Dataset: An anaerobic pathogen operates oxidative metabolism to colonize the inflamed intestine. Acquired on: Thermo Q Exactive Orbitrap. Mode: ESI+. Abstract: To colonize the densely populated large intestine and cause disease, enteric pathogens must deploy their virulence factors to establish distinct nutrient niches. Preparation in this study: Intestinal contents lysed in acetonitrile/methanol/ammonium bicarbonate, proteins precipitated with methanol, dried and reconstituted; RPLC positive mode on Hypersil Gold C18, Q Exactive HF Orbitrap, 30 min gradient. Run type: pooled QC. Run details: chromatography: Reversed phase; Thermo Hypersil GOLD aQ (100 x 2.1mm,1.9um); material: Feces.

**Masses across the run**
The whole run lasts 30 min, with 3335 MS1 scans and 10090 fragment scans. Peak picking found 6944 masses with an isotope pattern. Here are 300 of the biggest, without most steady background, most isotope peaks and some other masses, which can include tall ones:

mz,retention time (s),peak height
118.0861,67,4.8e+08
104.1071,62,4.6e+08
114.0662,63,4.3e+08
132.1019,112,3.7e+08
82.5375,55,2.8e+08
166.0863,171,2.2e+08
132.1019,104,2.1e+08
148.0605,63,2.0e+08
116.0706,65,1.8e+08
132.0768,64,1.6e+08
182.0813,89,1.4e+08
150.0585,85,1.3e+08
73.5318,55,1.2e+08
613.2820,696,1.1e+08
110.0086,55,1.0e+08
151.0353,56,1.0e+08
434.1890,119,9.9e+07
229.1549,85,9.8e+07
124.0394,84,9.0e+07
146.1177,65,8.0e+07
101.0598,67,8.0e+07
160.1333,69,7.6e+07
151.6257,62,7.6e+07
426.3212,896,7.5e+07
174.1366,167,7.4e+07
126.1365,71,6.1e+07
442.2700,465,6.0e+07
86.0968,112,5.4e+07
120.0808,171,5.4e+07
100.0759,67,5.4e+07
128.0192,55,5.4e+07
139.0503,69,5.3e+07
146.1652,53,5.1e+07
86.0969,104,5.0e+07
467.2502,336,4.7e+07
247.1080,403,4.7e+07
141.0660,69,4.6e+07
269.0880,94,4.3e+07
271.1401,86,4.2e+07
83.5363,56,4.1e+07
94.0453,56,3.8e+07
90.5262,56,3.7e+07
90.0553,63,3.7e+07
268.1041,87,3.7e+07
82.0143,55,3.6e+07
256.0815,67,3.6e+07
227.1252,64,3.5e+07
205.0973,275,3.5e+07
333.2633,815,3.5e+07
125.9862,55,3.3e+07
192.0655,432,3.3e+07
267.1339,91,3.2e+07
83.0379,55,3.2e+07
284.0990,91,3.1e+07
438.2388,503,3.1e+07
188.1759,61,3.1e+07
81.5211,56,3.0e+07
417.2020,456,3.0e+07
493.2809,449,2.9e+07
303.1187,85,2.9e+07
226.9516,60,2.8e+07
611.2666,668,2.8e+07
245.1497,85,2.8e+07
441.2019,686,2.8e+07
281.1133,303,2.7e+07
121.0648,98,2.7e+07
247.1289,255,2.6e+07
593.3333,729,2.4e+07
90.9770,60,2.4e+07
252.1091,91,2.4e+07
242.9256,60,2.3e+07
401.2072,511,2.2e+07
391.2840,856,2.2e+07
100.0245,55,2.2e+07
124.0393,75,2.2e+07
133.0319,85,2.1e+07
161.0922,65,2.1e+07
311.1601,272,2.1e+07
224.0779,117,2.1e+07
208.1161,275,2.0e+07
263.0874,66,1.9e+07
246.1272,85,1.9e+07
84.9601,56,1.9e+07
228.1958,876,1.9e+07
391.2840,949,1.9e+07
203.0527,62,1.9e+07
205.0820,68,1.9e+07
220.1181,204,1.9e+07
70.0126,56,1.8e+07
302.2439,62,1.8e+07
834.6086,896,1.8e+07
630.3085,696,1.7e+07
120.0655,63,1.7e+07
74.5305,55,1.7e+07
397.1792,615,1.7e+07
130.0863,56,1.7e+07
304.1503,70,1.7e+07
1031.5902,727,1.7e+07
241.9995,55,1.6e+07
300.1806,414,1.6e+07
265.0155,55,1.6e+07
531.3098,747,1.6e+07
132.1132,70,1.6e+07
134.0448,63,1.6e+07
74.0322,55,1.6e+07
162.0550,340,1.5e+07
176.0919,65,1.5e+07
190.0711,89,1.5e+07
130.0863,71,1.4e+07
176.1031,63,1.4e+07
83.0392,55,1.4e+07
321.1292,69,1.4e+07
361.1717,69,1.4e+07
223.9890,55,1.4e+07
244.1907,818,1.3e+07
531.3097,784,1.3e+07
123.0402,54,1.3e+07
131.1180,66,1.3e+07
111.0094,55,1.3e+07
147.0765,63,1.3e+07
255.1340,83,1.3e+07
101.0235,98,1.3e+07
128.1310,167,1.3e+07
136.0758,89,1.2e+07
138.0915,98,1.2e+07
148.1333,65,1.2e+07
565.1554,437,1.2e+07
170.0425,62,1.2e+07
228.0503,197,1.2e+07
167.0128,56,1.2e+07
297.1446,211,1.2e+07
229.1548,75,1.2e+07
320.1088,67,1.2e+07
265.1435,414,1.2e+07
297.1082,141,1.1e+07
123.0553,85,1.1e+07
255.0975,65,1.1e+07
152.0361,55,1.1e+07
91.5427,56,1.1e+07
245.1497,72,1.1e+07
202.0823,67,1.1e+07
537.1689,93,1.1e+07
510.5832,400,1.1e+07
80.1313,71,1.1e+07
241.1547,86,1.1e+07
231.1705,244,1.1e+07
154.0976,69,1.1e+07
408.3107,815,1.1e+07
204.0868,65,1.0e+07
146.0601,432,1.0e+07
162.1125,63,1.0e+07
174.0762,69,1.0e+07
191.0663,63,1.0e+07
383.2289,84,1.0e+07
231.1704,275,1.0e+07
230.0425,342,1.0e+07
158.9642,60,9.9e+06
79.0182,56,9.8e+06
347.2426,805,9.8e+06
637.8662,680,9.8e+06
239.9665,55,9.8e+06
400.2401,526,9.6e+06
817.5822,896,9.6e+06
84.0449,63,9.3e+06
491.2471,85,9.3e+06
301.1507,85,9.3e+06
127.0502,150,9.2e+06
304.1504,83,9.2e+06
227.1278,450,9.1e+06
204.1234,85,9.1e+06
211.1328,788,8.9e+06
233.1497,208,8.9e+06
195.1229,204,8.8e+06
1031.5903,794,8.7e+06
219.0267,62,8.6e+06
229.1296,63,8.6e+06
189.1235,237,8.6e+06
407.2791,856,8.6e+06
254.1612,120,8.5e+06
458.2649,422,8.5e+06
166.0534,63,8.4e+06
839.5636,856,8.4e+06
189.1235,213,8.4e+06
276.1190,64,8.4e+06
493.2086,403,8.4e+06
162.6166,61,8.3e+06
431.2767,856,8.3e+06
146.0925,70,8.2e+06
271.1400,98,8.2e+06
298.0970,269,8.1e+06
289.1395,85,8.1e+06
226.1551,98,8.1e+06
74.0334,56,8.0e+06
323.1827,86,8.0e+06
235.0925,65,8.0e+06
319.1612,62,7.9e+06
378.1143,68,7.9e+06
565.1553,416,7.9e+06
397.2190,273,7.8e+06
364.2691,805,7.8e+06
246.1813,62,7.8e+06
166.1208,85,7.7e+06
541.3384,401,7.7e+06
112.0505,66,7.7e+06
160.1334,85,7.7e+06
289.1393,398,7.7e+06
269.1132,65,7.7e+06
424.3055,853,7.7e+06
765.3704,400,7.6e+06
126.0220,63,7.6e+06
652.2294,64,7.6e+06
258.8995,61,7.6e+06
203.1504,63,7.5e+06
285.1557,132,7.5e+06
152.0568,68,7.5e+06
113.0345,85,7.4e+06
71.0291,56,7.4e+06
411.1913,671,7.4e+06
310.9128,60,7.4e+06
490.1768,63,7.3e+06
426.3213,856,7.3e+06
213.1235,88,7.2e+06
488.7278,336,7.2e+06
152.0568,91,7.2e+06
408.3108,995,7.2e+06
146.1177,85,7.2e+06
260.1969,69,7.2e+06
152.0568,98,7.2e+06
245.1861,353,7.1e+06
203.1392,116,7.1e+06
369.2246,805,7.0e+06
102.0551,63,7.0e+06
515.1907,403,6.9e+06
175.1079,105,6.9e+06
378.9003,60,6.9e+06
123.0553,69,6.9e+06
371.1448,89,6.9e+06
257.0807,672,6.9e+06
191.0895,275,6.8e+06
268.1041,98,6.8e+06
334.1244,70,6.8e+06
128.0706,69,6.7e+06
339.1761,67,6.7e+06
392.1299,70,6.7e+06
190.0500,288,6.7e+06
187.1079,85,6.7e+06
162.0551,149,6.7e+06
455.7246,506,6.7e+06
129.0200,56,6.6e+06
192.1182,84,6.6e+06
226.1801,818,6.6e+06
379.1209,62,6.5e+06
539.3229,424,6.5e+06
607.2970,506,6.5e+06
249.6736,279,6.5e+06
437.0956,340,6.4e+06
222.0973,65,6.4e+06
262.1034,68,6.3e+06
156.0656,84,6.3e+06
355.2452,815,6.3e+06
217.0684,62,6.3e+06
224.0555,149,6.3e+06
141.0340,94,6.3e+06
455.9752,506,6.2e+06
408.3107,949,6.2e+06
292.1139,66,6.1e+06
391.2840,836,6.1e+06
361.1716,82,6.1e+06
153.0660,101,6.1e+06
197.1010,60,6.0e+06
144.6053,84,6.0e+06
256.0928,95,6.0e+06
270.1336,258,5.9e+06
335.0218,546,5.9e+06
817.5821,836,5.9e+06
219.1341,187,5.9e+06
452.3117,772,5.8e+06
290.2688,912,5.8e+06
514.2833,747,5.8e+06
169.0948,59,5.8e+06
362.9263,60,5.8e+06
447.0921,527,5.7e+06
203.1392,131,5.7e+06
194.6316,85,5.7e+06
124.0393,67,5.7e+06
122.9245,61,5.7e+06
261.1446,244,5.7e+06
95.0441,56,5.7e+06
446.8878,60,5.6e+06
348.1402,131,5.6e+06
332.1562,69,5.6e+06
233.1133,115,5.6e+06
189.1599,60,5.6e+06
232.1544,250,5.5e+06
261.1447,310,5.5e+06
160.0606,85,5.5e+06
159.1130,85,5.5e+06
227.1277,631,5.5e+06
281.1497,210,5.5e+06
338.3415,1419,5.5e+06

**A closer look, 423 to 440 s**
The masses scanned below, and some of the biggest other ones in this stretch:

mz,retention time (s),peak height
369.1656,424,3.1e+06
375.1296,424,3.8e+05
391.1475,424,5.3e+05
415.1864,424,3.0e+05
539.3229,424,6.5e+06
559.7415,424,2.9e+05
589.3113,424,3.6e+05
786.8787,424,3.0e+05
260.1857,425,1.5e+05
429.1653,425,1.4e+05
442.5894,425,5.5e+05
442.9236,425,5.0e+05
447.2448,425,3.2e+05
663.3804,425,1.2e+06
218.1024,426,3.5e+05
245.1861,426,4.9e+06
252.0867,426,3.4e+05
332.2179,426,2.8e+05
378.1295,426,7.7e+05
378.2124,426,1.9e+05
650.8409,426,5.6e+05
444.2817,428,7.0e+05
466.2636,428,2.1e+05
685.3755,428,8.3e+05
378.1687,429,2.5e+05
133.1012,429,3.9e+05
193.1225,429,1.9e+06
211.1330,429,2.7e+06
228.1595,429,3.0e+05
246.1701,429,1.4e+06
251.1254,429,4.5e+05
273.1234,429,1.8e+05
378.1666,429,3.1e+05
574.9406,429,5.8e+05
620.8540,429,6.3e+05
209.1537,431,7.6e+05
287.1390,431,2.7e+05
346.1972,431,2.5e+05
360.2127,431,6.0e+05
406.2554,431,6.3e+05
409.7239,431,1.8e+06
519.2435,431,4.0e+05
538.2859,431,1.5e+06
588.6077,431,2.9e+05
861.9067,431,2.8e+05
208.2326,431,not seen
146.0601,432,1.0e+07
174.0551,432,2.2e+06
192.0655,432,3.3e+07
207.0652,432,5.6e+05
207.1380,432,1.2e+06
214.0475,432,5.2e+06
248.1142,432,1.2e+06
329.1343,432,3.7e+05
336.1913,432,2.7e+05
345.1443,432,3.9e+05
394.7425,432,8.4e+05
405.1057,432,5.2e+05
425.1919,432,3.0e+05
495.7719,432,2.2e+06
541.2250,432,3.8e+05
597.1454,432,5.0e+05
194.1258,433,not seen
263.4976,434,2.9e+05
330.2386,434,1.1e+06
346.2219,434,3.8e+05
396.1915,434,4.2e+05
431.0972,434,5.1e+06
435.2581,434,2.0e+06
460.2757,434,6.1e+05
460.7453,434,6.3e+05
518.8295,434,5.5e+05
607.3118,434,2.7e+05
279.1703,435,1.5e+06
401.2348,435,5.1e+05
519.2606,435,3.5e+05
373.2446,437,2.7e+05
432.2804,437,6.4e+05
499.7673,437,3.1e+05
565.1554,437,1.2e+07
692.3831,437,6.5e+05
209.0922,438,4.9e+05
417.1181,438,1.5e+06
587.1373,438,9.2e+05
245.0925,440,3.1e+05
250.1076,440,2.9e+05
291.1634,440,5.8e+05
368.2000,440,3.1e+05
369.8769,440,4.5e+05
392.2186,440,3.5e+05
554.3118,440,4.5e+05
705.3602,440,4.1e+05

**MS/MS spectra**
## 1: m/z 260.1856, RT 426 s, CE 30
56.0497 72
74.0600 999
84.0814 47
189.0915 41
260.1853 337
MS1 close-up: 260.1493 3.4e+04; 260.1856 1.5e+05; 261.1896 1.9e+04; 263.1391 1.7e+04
Ion formula probably C13H26NO4+.
Annotated peaks:
56.0497 C3H6N+
74.0600 C3H8NO+
84.0814 C5H10N+
260.1853 precursor

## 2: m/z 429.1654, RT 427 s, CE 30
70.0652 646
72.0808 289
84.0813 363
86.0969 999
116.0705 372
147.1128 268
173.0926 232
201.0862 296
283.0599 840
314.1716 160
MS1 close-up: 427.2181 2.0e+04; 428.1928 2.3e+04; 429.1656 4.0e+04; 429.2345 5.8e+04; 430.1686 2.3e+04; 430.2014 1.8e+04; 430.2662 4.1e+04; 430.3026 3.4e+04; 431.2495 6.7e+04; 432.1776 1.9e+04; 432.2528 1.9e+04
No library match. No formula scored well. Small ions: 173.0926 C7H13N2O3+, 147.1128 C6H15N2O2+, 116.0705 C5H10NO2+, 86.0969 C5H12N+, 84.0813 C5H10N+, 72.0808 C4H10N+, 70.0652 C4H8N+. Often a marker: 86.0969 (leucine or isoleucine immonium), 84.0813 (lysine or pipecolate immonium), 70.0652 (proline immonium); isomers are possible. The spectrum may be mixed.

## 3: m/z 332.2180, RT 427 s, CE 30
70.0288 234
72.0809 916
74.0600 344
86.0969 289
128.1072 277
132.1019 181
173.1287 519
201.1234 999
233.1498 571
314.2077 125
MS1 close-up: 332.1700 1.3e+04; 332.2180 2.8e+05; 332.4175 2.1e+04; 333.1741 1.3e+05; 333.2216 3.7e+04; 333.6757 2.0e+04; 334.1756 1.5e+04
Ion C15H30N3O5+, likely [M+H]+ of C15H29N3O5; structure open.
Structure candidates for C15H29N3O5 [M+H]+, most likely first:
Val-Thr-Leu, CC(C)CC(NC(=O)C(NC(=O)C(N)C(C)C)C(C)O)C(=O)O, p=0.16
Val-Thr-Ile, CCC(C)C(NC(=O)C(NC(=O)C(N)C(C)C)C(C)O)C(=O)O, p=0.06
other, p=0.78
Annotated peaks:
70.0288 C3H4NO+
72.0809 C4H10N+
74.0600 C3H8NO+
86.0969 C5H12N+
128.1072 C7H14NO+
132.1019 C6H14NO2+
173.1287 C8H17N2O2+
201.1234 C9H17N2O3+
233.1498 C10H21N2O4+ (C5H9NO lost)
314.2077 C15H28N3O4+ (H2O lost)

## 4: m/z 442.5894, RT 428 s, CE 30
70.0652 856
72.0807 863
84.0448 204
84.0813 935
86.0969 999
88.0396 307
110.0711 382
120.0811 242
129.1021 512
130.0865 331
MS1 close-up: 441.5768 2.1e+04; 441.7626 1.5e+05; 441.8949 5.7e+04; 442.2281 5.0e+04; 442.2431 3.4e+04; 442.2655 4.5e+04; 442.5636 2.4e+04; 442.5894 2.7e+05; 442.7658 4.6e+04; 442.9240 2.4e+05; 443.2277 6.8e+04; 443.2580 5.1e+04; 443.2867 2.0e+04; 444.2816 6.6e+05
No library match. No formula scored well. Small ions: 130.0865 C6H12NO2+, 129.1021 C6H13N2O+, 120.0811 C8H10N+, 110.0711 C5H8N3+, 88.0396 C3H6NO2+, 86.0969 C5H12N+, 84.0813 C5H10N+, 84.0448 C4H6NO+, 72.0807 C4H10N+, 70.0652 C4H8N+. Often a marker: 120.0811 (phenylalanine immonium), 110.0711 (histidine immonium), 86.0969 (leucine or isoleucine immonium); isomers are possible. The spectrum may be mixed.

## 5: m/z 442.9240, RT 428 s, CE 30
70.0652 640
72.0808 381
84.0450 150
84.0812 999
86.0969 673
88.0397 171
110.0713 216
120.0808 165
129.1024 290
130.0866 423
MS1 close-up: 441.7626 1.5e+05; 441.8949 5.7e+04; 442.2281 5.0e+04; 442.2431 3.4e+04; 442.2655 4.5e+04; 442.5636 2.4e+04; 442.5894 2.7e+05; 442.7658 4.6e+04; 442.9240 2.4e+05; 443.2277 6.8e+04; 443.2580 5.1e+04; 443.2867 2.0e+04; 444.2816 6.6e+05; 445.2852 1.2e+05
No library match. No formula scored well. Small ions: 130.0866 C6H12NO2+, 129.1024 C6H13N2O+, 120.0808 C8H10N+, 110.0713 C5H8N3+, 88.0397 C3H6NO2+, 86.0969 C5H12N+, 84.0812 C5H10N+, 84.0450 C4H6NO+, 72.0808 C4H10N+, 70.0652 C4H8N+. Often a marker: 120.0808 (phenylalanine immonium), 110.0713 (histidine immonium), 86.0969 (leucine or isoleucine immonium); isomers are possible. The spectrum may be mixed.

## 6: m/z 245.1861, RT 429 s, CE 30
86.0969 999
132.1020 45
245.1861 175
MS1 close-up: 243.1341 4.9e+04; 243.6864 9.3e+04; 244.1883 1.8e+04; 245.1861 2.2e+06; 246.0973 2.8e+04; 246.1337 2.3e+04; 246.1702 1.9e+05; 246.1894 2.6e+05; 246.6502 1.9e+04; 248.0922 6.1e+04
Tentatively Leucylleucine, CC(C)CC(N)C(=O)NC(CC(C)C)C(=O)O or a related isomer (C12H24N2O3, [M+H]+). Class: Carboxylic acids and derivatives.
Structure candidates for C12H24N2O3 [M+H]+, most likely first:
Leucylleucine, CC(C)CC(N)C(=O)NC(CC(C)C)C(=O)O, p=0.27
H-Leu-Ile-OH, CCC(C)C(NC(=O)C(N)CC(C)C)C(=O)O, p=0.07
H-Ile-Leu-OH, CCC(C)C(N)C(=O)NC(CC(C)C)C(=O)O, p=0.04
other, p=0.62
Annotated peaks:
86.0969 C5H12N+
132.1020 C6H14NO2+
245.1861 precursor

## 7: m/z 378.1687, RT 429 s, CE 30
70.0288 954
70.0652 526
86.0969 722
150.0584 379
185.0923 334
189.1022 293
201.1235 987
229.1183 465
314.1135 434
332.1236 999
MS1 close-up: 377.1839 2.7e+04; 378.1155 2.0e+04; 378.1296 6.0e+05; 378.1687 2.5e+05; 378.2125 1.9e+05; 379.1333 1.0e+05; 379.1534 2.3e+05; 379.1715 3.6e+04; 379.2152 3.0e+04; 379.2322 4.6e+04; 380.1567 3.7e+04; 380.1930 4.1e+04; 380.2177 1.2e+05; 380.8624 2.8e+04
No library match. No formula scored well. Small ions: 86.0969 C5H12N+, 70.0652 C4H8N+, 70.0288 C3H4NO+. Often a marker: 86.0969 (leucine or isoleucine immonium), 70.0652 (proline immonium); isomers are possible. The spectrum may be mixed.

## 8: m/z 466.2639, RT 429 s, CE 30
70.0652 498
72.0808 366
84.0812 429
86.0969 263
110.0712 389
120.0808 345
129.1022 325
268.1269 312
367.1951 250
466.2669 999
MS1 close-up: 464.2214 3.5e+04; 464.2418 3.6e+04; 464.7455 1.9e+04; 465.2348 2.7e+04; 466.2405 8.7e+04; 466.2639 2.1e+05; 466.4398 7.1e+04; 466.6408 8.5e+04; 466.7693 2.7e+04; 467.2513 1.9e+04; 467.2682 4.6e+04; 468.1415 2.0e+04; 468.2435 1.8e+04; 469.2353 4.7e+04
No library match. No formula scored well. Small ions: 129.1022 C6H13N2O+, 120.0808 C8H10N+, 110.0712 C5H8N3+, 86.0969 C5H12N+, 84.0812 C5H10N+, 72.0808 C4H10N+, 70.0652 C4H8N+. Often a marker: 120.0808 (phenylalanine immonium), 110.0712 (histidine immonium), 86.0969 (leucine or isoleucine immonium); isomers are possible. The spectrum may be mixed.

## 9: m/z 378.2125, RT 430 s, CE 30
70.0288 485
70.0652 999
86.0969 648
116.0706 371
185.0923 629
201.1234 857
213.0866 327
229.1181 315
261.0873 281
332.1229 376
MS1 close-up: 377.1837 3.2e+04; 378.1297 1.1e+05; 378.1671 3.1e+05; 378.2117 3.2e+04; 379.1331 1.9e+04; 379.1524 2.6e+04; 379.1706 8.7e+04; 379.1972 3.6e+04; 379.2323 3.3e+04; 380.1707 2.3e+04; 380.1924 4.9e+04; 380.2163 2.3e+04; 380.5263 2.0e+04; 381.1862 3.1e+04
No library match. No formula scored well. Small ions: 116.0706 C5H10NO2+, 86.0969 C5H12N+, 70.0652 C4H8N+, 70.0288 C3H4NO+. Often a marker: 86.0969 (leucine or isoleucine immonium), 70.0652 (proline immonium); isomers are possible. The spectrum may be mixed.

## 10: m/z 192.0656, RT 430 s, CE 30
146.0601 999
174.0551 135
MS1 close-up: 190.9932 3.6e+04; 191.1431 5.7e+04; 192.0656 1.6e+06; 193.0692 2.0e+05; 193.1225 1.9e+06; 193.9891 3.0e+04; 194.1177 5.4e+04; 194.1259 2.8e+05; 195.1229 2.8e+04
[M+H]+ of C10H9NO3, probably (2-oxo-2,3-dihydro-1H-indol-3-yl)acetic acid, O=C(O)CC1C(O)=Nc2ccccc21.
Structure candidates for C10H9NO3 [M+H]+, most likely first:
(2-oxo-2,3-dihydro-1H-indol-3-yl)acetic acid, O=C(O)CC1C(O)=Nc2ccccc21, p=0.78
4-hydroxy-1,2-dihydroquinoline-2-carboxylic acid, O=C(O)C1C=C(O)c2ccccc2N1, p=0.03
other, p=0.19
Annotated peaks:
146.0601 C9H8NO+ (CH2O2 lost)
174.0551 C10H8NO2+ (H2O lost)

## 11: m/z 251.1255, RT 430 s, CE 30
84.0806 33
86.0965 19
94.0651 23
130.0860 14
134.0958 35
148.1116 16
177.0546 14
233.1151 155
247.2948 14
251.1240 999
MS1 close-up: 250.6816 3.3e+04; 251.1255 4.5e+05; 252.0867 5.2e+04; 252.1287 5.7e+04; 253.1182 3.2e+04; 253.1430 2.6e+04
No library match. No formula scored well. Losses from the precursor: H2O to 233.1151. Small ions: 130.0860 C6H12NO2+, 94.0651 C6H8N+, 86.0965 C5H12N+, 84.0806 C5H10N+. Often a marker: 84.0806 (lysine or pipecolate immonium); isomers are possible.

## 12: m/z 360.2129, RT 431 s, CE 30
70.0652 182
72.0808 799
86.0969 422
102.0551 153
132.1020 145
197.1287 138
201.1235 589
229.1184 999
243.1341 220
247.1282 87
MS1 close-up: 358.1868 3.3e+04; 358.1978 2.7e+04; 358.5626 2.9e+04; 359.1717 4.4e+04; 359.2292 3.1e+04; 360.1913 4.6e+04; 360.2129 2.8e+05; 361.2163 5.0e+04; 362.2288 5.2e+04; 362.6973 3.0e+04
Ion C16H30N3O6+, likely [M+H]+ of C16H29N3O6; structure open.
Structure candidates for C16H29N3O6 [M+H]+, most likely first:
Val-Glu-Ile, CCC(C)C(NC(=O)C(CCC(=O)O)NC(=O)C(N)C(C)C)C(=O)O, p=0.07
Glu-Val-Ile, CCC(C)C(NC(=O)C(NC(=O)C(N)CCC(=O)O)C(C)C)C(=O)O, p=0.03
other, p=0.90
Annotated peaks:
70.0652 C4H8N+
72.0808 C4H10N+
86.0969 C5H12N+
102.0551 C4H8NO2+
132.1020 C6H14NO2+
197.1287 C10H17N2O2+
201.1235 C9H17N2O3+
229.1184 C10H17N2O4+
243.1341 C11H19N2O4+
247.1282 C10H19N2O5+

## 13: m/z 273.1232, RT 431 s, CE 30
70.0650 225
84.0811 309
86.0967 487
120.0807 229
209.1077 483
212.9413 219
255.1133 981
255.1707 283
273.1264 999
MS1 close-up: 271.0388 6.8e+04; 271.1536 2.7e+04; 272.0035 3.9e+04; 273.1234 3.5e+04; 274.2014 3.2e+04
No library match. No formula scored well. Losses from the precursor: H2O to 255.1133, CH2O2 + H2O to 209.1077. Small ions: 120.0807 C8H10N+, 86.0967 C5H12N+, 84.0811 C5H10N+, 70.0650 C4H8N+. Often a marker: 120.0807 (phenylalanine immonium), 86.0967 (leucine or isoleucine immonium), 84.0811 (lysine or pipecolate immonium); isomers are possible.

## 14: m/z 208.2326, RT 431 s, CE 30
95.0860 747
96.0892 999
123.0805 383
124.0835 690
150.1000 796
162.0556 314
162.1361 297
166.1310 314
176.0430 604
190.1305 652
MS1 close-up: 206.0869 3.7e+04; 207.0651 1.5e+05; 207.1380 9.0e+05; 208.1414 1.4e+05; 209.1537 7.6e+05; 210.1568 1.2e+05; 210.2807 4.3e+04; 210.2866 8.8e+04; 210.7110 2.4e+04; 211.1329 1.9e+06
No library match. No formula scored well.

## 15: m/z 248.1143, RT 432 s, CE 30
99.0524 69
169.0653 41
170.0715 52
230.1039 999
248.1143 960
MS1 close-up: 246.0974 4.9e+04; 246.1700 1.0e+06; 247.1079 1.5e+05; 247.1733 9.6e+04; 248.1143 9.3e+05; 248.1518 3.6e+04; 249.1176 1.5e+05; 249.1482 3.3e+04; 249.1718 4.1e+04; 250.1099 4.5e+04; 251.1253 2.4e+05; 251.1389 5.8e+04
Ion formula probably C11H14N5O2+.
Annotated peaks:
170.0715 C10H8N3+ (CH6N2O2 lost)
230.1039 C11H12N5O+ (H2O lost)
248.1143 precursor

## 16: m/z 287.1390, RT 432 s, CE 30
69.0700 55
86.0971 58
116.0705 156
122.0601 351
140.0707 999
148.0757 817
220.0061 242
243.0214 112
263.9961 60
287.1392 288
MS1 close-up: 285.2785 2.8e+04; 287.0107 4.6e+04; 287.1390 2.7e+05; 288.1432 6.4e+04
Ion C16H19N2O3+, likely [M+H]+ of C16H18N2O3; structure open.
Annotated peaks:
69.0700 C5H9+
86.0971 C5H12N+
116.0705 C5H10NO2+
122.0601 C7H8NO+
140.0707 C7H10NO2+
148.0757 C9H10NO+
287.1392 precursor

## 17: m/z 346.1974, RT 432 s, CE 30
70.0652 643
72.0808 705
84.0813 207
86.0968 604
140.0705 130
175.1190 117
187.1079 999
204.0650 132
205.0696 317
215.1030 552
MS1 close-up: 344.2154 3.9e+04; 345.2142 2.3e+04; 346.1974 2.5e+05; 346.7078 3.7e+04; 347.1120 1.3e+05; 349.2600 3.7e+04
Ion C15H28N3O6+, likely [M+H]+ of C15H27N3O6; structure open.
Structure candidates for C15H27N3O6 [M+H]+, most likely first:
Val-Asp-Ile, CCC(C)C(NC(=O)C(CC(=O)O)NC(=O)C(N)C(C)C)C(=O)O, p=0.08
CCC(C)C(NC(=O)C(NC(=O)C1CCCN1)C(O)CO)C(=O)O (in silico), p=0.05
Asp-Val-Ile, CCC(C)C(NC(=O)C(NC(=O)C(N)CC(=O)O)C(C)C)C(=O)O, p=0.05
Val-Asp-Leu, CC(C)CC(NC(=O)C(CC(=O)O)NC(=O)C(N)C(C)C)C(=O)O, p=0.05
other, p=0.77
Annotated peaks:
70.0652 C4H8N+
72.0808 C4H10N+
84.0813 C5H10N+
86.0968 C5H12N+
140.0705 C7H10NO2+
187.1079 C8H15N2O3+
215.1030 C9H15N2O4+

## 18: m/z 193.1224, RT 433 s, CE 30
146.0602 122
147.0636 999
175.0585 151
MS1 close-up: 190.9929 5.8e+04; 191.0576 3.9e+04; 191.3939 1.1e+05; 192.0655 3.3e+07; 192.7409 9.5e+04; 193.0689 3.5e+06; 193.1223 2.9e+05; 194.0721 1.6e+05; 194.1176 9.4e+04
Composition C12H17O2+; not identified further. May be an in-source fragment. Some main peaks are unassigned, so the spectrum may be mixed. The spectrum may be mixed.

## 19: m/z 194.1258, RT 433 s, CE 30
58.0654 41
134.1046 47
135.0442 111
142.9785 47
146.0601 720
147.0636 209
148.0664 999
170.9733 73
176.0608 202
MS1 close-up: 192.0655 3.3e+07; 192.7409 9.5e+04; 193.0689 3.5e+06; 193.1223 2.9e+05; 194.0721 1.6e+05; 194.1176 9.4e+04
Ion formula probably C12H17O2+. What was isolated is the M+1 isotope of that ion.

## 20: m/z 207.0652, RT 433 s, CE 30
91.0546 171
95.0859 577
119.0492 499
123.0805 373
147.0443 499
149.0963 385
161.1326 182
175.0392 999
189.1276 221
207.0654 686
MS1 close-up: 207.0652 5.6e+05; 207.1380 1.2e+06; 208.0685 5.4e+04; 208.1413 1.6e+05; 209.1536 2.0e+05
[M+H-H2O]+ of C11H12O5, probably Sinapic acid, COc1cc(C=CC(=O)O)cc(OC)c1O. The spectrum may be mixed.
Structure candidates for C11H12O5 [M+H-H2O]+, most likely first:
Sinapic acid, COc1cc(C=CC(=O)O)cc(OC)c1O, p=0.79
other, p=0.21
Annotated peaks:
91.0546 C7H7+ benzyl/tropylium
119.0492 C8H7O+ (C3H4O3 lost)
123.0805 C8H11O+ (C3O3 lost)
147.0443 C9H7O2+ coumaroyl acylium
175.0392 C10H7O3+ (CH4O lost)
207.0654 precursor

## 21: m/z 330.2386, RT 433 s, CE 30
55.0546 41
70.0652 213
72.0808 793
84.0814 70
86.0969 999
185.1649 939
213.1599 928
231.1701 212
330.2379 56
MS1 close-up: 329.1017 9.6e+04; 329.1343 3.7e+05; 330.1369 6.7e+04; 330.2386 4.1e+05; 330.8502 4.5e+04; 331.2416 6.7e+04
Ion C16H32N3O4+, likely [M+H]+ of C16H31N3O4; structure open.
Structure candidates for C16H31N3O4 [M+H]+, most likely first:
Leu-Val-Val, CC(C)CC(N)C(=O)NC(C(=O)NC(C(=O)O)C(C)C)C(C)C, p=0.11
Ile-Val-Val, CCC(C)C(N)C(=O)NC(C(=O)NC(C(=O)O)C(C)C)C(C)C, p=0.05
Val-Ile-Val, CCC(C)C(NC(=O)C(N)C(C)C)C(=O)NC(C(=O)O)C(C)C, p=0.05
Val-Leu-Val, CC(C)CC(NC(=O)C(N)C(C)C)C(=O)NC(C(=O)O)C(C)C, p=0.03
other, p=0.76
Annotated peaks:
55.0546 C4H7+
70.0652 C4H8N+
72.0808 C4H10N+
84.0814 C5H10N+
86.0969 C5H12N+
185.1649 C10H21N2O+
213.1599 C11H21N2O2+
231.1701 C11H23N2O3+ (C5H9NO lost)
330.2379 precursor

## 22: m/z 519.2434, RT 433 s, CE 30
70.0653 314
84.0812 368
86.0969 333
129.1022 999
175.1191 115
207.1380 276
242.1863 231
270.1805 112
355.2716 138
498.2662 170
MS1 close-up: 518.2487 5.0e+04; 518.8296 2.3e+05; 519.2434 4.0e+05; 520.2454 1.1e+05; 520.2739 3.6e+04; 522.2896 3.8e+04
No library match. No formula scored well. Small ions: 129.1022 C6H13N2O+, 86.0969 C5H12N+, 84.0812 C5H10N+, 70.0653 C4H8N+. Often a marker: 86.0969 (leucine or isoleucine immonium), 84.0812 (lysine or pipecolate immonium), 70.0653 (proline immonium); isomers are possible.

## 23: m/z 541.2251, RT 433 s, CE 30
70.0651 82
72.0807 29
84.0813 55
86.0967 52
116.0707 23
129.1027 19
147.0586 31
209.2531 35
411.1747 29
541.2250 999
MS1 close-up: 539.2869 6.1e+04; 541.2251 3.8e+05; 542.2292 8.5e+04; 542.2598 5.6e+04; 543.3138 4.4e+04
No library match. No formula scored well. Small ions: 129.1027 C6H13N2O+, 116.0707 C5H10NO2+, 86.0967 C5H12N+, 84.0813 C5H10N+, 72.0807 C4H10N+, 70.0651 C4H8N+. Often a marker: 86.0967 (leucine or isoleucine immonium), 84.0813 (lysine or pipecolate immonium), 70.0651 (proline immonium); isomers are possible.

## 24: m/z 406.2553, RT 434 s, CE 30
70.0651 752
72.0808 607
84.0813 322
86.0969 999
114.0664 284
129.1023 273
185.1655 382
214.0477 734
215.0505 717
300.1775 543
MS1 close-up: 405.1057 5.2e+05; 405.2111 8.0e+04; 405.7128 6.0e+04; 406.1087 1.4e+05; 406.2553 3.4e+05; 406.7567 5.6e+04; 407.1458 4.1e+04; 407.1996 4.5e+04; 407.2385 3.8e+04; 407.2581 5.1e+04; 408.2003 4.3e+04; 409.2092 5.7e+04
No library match. No formula scored well. Small ions: 129.1023 C6H13N2O+, 114.0664 C4H8N3O+, 86.0969 C5H12N+, 84.0813 C5H10N+, 72.0808 C4H10N+, 70.0651 C4H8N+. Often a marker: 86.0969 (leucine or isoleucine immonium), 84.0813 (lysine or pipecolate immonium), 70.0651 (proline immonium); isomers are possible.

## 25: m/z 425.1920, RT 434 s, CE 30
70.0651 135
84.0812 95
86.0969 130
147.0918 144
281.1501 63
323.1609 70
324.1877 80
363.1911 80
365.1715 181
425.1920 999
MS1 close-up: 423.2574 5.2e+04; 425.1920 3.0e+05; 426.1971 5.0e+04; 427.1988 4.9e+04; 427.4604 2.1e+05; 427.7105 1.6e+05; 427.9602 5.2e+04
Ion formula probably C20H29N2O8+.
Annotated peaks:
70.0651 C4H8N+
84.0812 C5H10N+
86.0969 C5H12N+
147.0918 C9H11N2+
281.1501 C14H21N2O4+
323.1609 C16H23N2O5+
363.1911 C19H27N2O5+ (CH2O3 lost)
365.1715 C18H25N2O6+ (C2H4O2 lost)
425.1920 precursor

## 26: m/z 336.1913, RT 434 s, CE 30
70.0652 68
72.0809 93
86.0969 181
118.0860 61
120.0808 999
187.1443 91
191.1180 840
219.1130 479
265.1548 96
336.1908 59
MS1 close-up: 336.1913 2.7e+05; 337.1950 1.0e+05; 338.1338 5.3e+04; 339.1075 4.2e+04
Tentatively Ala-Phe-Val, CC(N)C(=O)NC(Cc1ccccc1)C(=O)NC(C(=O)O)C(C)C or a related isomer (C17H25N3O4, [M+H]+).
Annotated peaks:
70.0652 C4H8N+
72.0809 C4H10N+
86.0969 C5H12N+
118.0860 C5H12NO2+
120.0808 C8H10N+
187.1443 C9H19N2O2+
191.1180 C11H15N2O+
219.1130 C12H15N2O2+
265.1548 C14H21N2O3+ (C3H5NO lost)
336.1908 precursor

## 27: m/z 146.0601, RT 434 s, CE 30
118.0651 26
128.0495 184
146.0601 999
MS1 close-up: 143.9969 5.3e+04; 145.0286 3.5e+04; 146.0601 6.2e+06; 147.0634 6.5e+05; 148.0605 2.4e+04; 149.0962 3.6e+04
Comes out with scan 10, which has this ion among its fragments, so it may be a piece broken off in the ion source. From this scan alone: Composition C9H8NO+; not identified further.
Annotated peaks:
118.0651 C8H8N+ (CO lost)
128.0495 C9H6N+ (H2O lost)
146.0601 precursor

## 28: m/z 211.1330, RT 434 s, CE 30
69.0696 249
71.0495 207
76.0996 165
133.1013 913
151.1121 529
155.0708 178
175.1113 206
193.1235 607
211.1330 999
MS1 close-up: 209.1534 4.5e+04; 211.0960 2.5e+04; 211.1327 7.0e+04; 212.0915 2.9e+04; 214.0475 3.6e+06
[M+H]+ of C12H18O3, probably Jasmonic acid, CCC=CCC1C(=O)CCC1CC(=O)O.
Structure candidates for C12H18O3 [M+H]+, most likely first:
Jasmonic acid, CCC=CCC1C(=O)CCC1CC(=O)O, p=0.77
other, p=0.23
Annotated peaks:
69.0696 C5H9+ (piece *CC=CCC)
71.0495 C4H7O+
133.1013 C10H13+ (C2H6O3 lost)
151.1121 C10H15O+ (piece *C1CCC(=O)C1CC=CCC)
155.0708 C8H11O3+ (piece *CC1C(=O)CCC1CC(=O)O)
175.1113 C12H15O+ (2 H2O lost)
211.1330 precursor

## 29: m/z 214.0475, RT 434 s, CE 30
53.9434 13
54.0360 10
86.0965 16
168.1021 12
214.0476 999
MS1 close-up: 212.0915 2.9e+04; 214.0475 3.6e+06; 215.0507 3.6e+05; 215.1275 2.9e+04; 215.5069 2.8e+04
Elutes with scan 10, and together they fit one molecule, C10H9NO3, as [M+H]+ there and [M+Na]+ here. The ion is then C10H9NNaO3+.

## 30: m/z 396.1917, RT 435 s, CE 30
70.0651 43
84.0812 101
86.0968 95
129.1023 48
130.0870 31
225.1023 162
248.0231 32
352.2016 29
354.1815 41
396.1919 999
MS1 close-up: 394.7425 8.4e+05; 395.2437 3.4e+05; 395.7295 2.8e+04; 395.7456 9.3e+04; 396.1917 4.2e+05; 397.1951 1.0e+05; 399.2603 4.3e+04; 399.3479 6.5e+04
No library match. Candidate ion formulas, none certain: C22H26N3O4+ 0.86. The first would be C22H25N3O4 as [M+H]+. If C22H26N3O4+: assigned ions: 354.1815 C20H24N3O3+, 352.2016 C21H26N3O2+, 225.1023 C14H13N2O+, 130.0870 C6H12NO2+, 129.1023 C6H13N2O+, 86.0968 C5H12N+, 84.0812 C5H10N+, 70.0651 C4H8N+. Losses from the precursor: C2H2O to 354.1815, CO2 to 352.2016.

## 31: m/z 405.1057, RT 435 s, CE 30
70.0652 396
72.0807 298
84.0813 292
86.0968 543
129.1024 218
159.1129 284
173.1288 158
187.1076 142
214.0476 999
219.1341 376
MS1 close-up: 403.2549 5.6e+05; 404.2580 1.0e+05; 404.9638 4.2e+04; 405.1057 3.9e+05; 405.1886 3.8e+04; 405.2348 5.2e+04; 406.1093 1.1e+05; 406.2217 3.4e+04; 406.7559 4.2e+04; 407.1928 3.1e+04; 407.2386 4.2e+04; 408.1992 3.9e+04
Appears at about the same time as scan 10, and the two masses fit one molecule, C10H9NO3, as [M+H]+ there and [2M+Na]+ here. The ion is then C20H18N2NaO6+.
Annotated peaks:
70.0652 C4H8N+
72.0807 C4H10N+
84.0813 C5H10N+
214.0476 C10H9NNaO3+

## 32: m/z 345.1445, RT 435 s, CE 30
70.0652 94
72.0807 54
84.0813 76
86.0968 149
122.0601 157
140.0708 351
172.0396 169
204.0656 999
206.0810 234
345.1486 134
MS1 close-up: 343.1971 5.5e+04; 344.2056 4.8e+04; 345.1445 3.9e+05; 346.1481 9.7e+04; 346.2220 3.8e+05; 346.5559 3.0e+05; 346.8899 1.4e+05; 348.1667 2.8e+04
Tentatively Tyr-Tyr, NC(Cc1ccc(O)cc1)C(=O)NC(Cc1ccc(O)cc1)C(=O)O or a related isomer (C18H20N2O5, [M+H]+). The call may need more than this one scan.
Annotated peaks:
70.0652 C4H8N+
72.0807 C4H10N+
84.0813 C5H10N+
86.0968 C5H12N+
122.0601 C7H8NO+
140.0708 C7H10NO2+
172.0396 C10H6NO2+
204.0656 C11H10NO3+
206.0810 C11H12NO3+
345.1486 precursor

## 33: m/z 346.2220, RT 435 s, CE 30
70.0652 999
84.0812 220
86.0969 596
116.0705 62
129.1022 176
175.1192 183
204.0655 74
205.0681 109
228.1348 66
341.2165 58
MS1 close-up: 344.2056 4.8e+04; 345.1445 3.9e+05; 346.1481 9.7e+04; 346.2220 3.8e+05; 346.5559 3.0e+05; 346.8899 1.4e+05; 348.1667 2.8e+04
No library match. Candidate ion formulas, none certain: C17H32NO6+ 0.61. Small ions: 116.0705 C5H10NO2+, 86.0969 C5H12N+, 84.0812 C5H10N+, 70.0652 C4H8N+. Often a marker: 86.0969 (leucine or isoleucine immonium), 84.0812 (lysine or pipecolate immonium), 70.0652 (proline immonium); isomers are possible. The spectrum may be mixed.

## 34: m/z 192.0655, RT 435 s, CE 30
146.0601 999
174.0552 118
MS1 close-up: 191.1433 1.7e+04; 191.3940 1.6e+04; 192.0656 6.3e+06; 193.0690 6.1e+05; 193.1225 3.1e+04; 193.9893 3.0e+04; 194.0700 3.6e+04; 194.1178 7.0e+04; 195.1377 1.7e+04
Tentatively (2-oxo-2,3-dihydro-1H-indol-3-yl)acetic acid, O=C(O)CC1C(O)=Nc2ccccc21 (C10H9NO3, [M+H]+).
Structure candidates for C10H9NO3 [M+H]+, most likely first:
(2-oxo-2,3-dihydro-1H-indol-3-yl)acetic acid, O=C(O)CC1C(O)=Nc2ccccc21, p=0.52
5-hydroxyindole-3-acetic acid, O=C(O)Cc1c[nH]c2ccc(O)cc12, p=0.03
other, p=0.45
Annotated peaks:
146.0601 C9H8NO+ (CH2O2 lost)
174.0552 C10H8NO2+ (H2O lost)

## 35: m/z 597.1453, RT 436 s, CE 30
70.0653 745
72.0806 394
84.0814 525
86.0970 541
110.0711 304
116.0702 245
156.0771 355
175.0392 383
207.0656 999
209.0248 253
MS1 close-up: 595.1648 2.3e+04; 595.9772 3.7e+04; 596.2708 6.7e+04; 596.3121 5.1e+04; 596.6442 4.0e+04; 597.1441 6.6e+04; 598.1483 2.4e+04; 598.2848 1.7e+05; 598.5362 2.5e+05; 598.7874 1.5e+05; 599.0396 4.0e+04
Ion C26H20F3N8O6+; neutral C26H19F3N8O6, RDBE 20; structure open.
Annotated peaks:
70.0653 C4H8N+
72.0806 C4H10N+
84.0814 C5H10N+
86.0970 C5H12N+
110.0711 C5H8N3+
116.0702 C5H10NO2+
175.0392 C10H7O3+

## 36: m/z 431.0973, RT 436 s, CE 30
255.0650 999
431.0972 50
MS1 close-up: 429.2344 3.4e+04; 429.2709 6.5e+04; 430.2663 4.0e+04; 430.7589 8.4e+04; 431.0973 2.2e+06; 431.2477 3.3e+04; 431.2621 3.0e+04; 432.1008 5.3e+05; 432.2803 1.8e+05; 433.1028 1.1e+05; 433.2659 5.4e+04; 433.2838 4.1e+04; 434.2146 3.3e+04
Ion C21H19O10+, likely [M+H]+ of C21H18O10; structure open.
Annotated peaks:
255.0650 C15H11O4+
431.0972 precursor

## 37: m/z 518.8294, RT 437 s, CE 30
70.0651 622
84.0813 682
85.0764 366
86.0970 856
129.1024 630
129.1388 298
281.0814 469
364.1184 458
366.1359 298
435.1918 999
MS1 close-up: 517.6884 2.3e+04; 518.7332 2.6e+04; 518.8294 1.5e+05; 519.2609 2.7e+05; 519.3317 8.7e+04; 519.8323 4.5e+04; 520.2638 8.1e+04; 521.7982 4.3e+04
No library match. No formula scored well. Small ions: 129.1388 C7H17N2+, 129.1024 C6H13N2O+, 86.0970 C5H12N+, 85.0764 C4H9N2+, 84.0813 C5H10N+, 70.0651 C4H8N+. Often a marker: 86.0970 (leucine or isoleucine immonium), 84.0813 (lysine or pipecolate immonium), 70.0651 (proline immonium); isomers are possible. The spectrum may be mixed.

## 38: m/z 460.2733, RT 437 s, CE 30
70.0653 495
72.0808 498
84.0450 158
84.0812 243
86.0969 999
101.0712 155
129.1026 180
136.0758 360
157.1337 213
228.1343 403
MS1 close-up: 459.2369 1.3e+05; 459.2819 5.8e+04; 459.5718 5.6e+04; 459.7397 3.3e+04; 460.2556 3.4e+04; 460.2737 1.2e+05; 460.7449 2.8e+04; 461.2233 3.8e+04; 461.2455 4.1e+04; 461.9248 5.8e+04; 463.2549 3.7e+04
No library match. No formula scored well. Small ions: 157.1337 C8H17N2O+, 136.0758 C8H10NO+, 129.1026 C6H13N2O+, 101.0712 C4H9N2O+, 86.0969 C5H12N+, 84.0812 C5H10N+, 84.0450 C4H6NO+, 72.0808 C4H10N+, 70.0653 C4H8N+. Often a marker: 136.0758 (tyrosine immonium), 86.0969 (leucine or isoleucine immonium), 84.0812 (lysine or pipecolate immonium); isomers are possible.

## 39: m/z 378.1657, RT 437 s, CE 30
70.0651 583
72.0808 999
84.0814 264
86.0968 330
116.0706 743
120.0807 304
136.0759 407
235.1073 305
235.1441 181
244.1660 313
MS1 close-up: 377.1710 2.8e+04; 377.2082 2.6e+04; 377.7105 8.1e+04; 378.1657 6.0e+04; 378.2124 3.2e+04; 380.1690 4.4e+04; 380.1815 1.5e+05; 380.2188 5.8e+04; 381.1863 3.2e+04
Tentatively Asp-Phe-Pro, NC(CC(=O)O)C(=O)NC(Cc1ccccc1)C(=O)N1CCCC1C(=O)O or a related isomer (C18H23N3O6, [M+H]+). This scan alone may not settle the call. The spectrum may be mixed.
Annotated peaks:
70.0651 C4H8N+
72.0808 C4H10N+
84.0814 C5H10N+
86.0968 C5H12N+
116.0706 C5H10NO2+
120.0807 C8H10N+
136.0759 C8H10NO+
235.1073 C12H15N2O3+
235.1441 C13H19N2O2+

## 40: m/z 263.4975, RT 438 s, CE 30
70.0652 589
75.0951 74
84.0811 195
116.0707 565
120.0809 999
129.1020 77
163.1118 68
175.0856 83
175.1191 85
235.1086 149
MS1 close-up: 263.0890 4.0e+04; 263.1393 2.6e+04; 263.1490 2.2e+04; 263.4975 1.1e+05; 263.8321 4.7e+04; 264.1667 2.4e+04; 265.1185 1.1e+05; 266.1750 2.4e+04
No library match. No formula scored well. The spectrum may be mixed.

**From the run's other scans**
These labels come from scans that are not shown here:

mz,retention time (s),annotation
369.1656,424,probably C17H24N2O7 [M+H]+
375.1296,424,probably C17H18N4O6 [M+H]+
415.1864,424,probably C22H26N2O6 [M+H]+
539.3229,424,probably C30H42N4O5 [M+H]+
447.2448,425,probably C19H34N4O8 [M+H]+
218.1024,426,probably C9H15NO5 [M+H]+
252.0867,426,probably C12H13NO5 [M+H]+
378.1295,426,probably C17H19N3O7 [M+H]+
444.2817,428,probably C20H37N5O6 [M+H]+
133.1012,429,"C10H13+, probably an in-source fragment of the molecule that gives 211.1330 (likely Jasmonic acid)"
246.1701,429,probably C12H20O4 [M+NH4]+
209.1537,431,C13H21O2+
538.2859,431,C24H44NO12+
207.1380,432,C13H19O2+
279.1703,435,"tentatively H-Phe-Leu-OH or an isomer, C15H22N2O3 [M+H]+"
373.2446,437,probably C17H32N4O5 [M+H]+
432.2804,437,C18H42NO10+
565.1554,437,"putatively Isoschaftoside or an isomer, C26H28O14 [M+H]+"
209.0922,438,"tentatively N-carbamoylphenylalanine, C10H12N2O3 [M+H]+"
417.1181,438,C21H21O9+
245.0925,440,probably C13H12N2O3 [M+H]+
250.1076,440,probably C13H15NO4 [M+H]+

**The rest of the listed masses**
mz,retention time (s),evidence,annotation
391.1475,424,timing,probably [M+Na]+ of the molecule that gives 369.1656 (C17H24N2O7)
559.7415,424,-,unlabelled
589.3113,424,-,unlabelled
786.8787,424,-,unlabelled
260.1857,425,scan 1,tentatively C13H26NO4+
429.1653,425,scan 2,unlabelled
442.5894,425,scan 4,unlabelled
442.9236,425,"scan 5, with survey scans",probably an isotope peak of 442.5894
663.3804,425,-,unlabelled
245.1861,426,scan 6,"tentatively Leucylleucine or an isomer, C12H24N2O3 [M+H]+"
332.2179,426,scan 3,probably C15H29N3O5 [M+H]+
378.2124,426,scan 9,unlabelled
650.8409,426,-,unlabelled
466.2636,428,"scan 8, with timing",probably [M+Na]+ of the molecule that gives 444.2817 (C20H37N5O6)
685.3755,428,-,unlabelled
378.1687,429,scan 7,unlabelled
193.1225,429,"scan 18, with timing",probably [M+H-H2O]+ of the molecule that gives 211.1330 (likely Jasmonic acid)
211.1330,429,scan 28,"likely Jasmonic acid, C12H18O3 [M+H]+"
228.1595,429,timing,probably [M+NH4]+ of the molecule that gives 211.1330 (likely Jasmonic acid)
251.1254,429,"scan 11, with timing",probably [M+Na]+ of the molecule that gives 246.1701 (C12H20O4)
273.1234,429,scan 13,unlabelled
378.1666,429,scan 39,"tentatively Asp-Phe-Pro or an isomer, C18H23N3O6 [M+H]+ (the spectrum may be mixed)"
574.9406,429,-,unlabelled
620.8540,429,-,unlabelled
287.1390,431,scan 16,probably C16H18N2O3 [M+H]+
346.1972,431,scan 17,probably C15H27N3O6 [M+H]+
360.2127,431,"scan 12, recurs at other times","probably C16H29N3O6 [M+H]+ (perhaps background, or a peak's tail)"
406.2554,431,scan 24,unlabelled
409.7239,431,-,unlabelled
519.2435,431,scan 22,unlabelled
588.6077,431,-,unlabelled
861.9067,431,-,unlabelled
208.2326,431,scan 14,unlabelled
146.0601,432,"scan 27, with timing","C9H8NO+, probably an in-source fragment of the molecule that gives 192.0655 (likely (2-oxo-2,3-dihydro-1H-indol-3-yl)acetic acid)"
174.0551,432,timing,"probably [M+H-H2O]+ of the molecule that gives 192.0655 (likely (2-oxo-2,3-dihydro-1H-indol-3-yl)acetic acid)"
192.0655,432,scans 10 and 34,"likely (2-oxo-2,3-dihydro-1H-indol-3-yl)acetic acid, C10H9NO3 [M+H]+"
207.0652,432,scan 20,"likely Sinapic acid, C11H12O5 [M+H-H2O]+ (the spectrum may be mixed)"
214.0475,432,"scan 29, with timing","probably [M+Na]+ of the molecule that gives 192.0655 (likely (2-oxo-2,3-dihydro-1H-indol-3-yl)acetic acid)"
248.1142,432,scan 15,tentatively C11H14N5O2+
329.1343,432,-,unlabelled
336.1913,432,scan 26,"tentatively Ala-Phe-Val or an isomer, C17H25N3O4 [M+H]+"
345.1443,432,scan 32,"tentatively Tyr-Tyr or an isomer, C18H20N2O5 [M+H]+"
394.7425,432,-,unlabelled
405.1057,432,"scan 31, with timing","probably [2M+Na]+ of the molecule that gives 192.0655 (likely (2-oxo-2,3-dihydro-1H-indol-3-yl)acetic acid)"
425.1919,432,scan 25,tentatively C20H29N2O8+
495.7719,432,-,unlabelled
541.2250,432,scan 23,unlabelled
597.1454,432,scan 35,C26H20F3N8O6+
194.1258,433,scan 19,"perhaps an isotope peak of C12H17O2+ (not in the survey scan, so doubtful)"
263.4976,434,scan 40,unlabelled
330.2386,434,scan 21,probably C16H31N3O4 [M+H]+
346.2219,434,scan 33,unlabelled
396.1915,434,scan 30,unlabelled
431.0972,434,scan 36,probably C21H18O10 [M+H]+
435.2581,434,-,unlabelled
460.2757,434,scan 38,unlabelled
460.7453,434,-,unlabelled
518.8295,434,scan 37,unlabelled
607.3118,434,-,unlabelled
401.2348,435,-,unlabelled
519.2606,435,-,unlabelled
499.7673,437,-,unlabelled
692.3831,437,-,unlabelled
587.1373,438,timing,probably [M+Na]+ of the molecule that gives 565.1554 (putatively Isoschaftoside or an isomer)
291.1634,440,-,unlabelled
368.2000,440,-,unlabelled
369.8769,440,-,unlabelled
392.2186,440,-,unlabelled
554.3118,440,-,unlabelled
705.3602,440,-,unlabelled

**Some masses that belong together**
- At 424 s, 2 masses probably come from one molecule, C17H24N2O7: 369.1656 [M+H]+ and 391.1475 [M+Na]+.
- At 428 s, 2 masses probably come from one molecule, C20H37N5O6: 444.2817 [M+H]+ and 466.2636 [M+Na]+.
- At 429 s, 4 masses probably come from one molecule, likely Jasmonic acid (C12H18O3): 211.1330 [M+H]+, 228.1595 [M+NH4]+, 193.1225 [M+H-H2O]+ and 133.1012 fragment.
- At 429 s, 2 masses probably come from one molecule, C12H20O4: 246.1701 [M+NH4]+ and 251.1254 [M+Na]+.
- At 432 s, 5 masses probably come from one molecule, likely (2-oxo-2,3-dihydro-1H-indol-3-yl)acetic acid (C10H9NO3): 192.0655 [M+H]+, 214.0475 [M+Na]+, 174.0551 [M+H-H2O]+, 405.1057 [2M+Na]+ and 146.0601 fragment.
- At 437 s, 2 masses probably come from one molecule, putatively Isoschaftoside or an isomer (C26H28O14): 565.1554 [M+H]+ and 587.1373 [M+Na]+.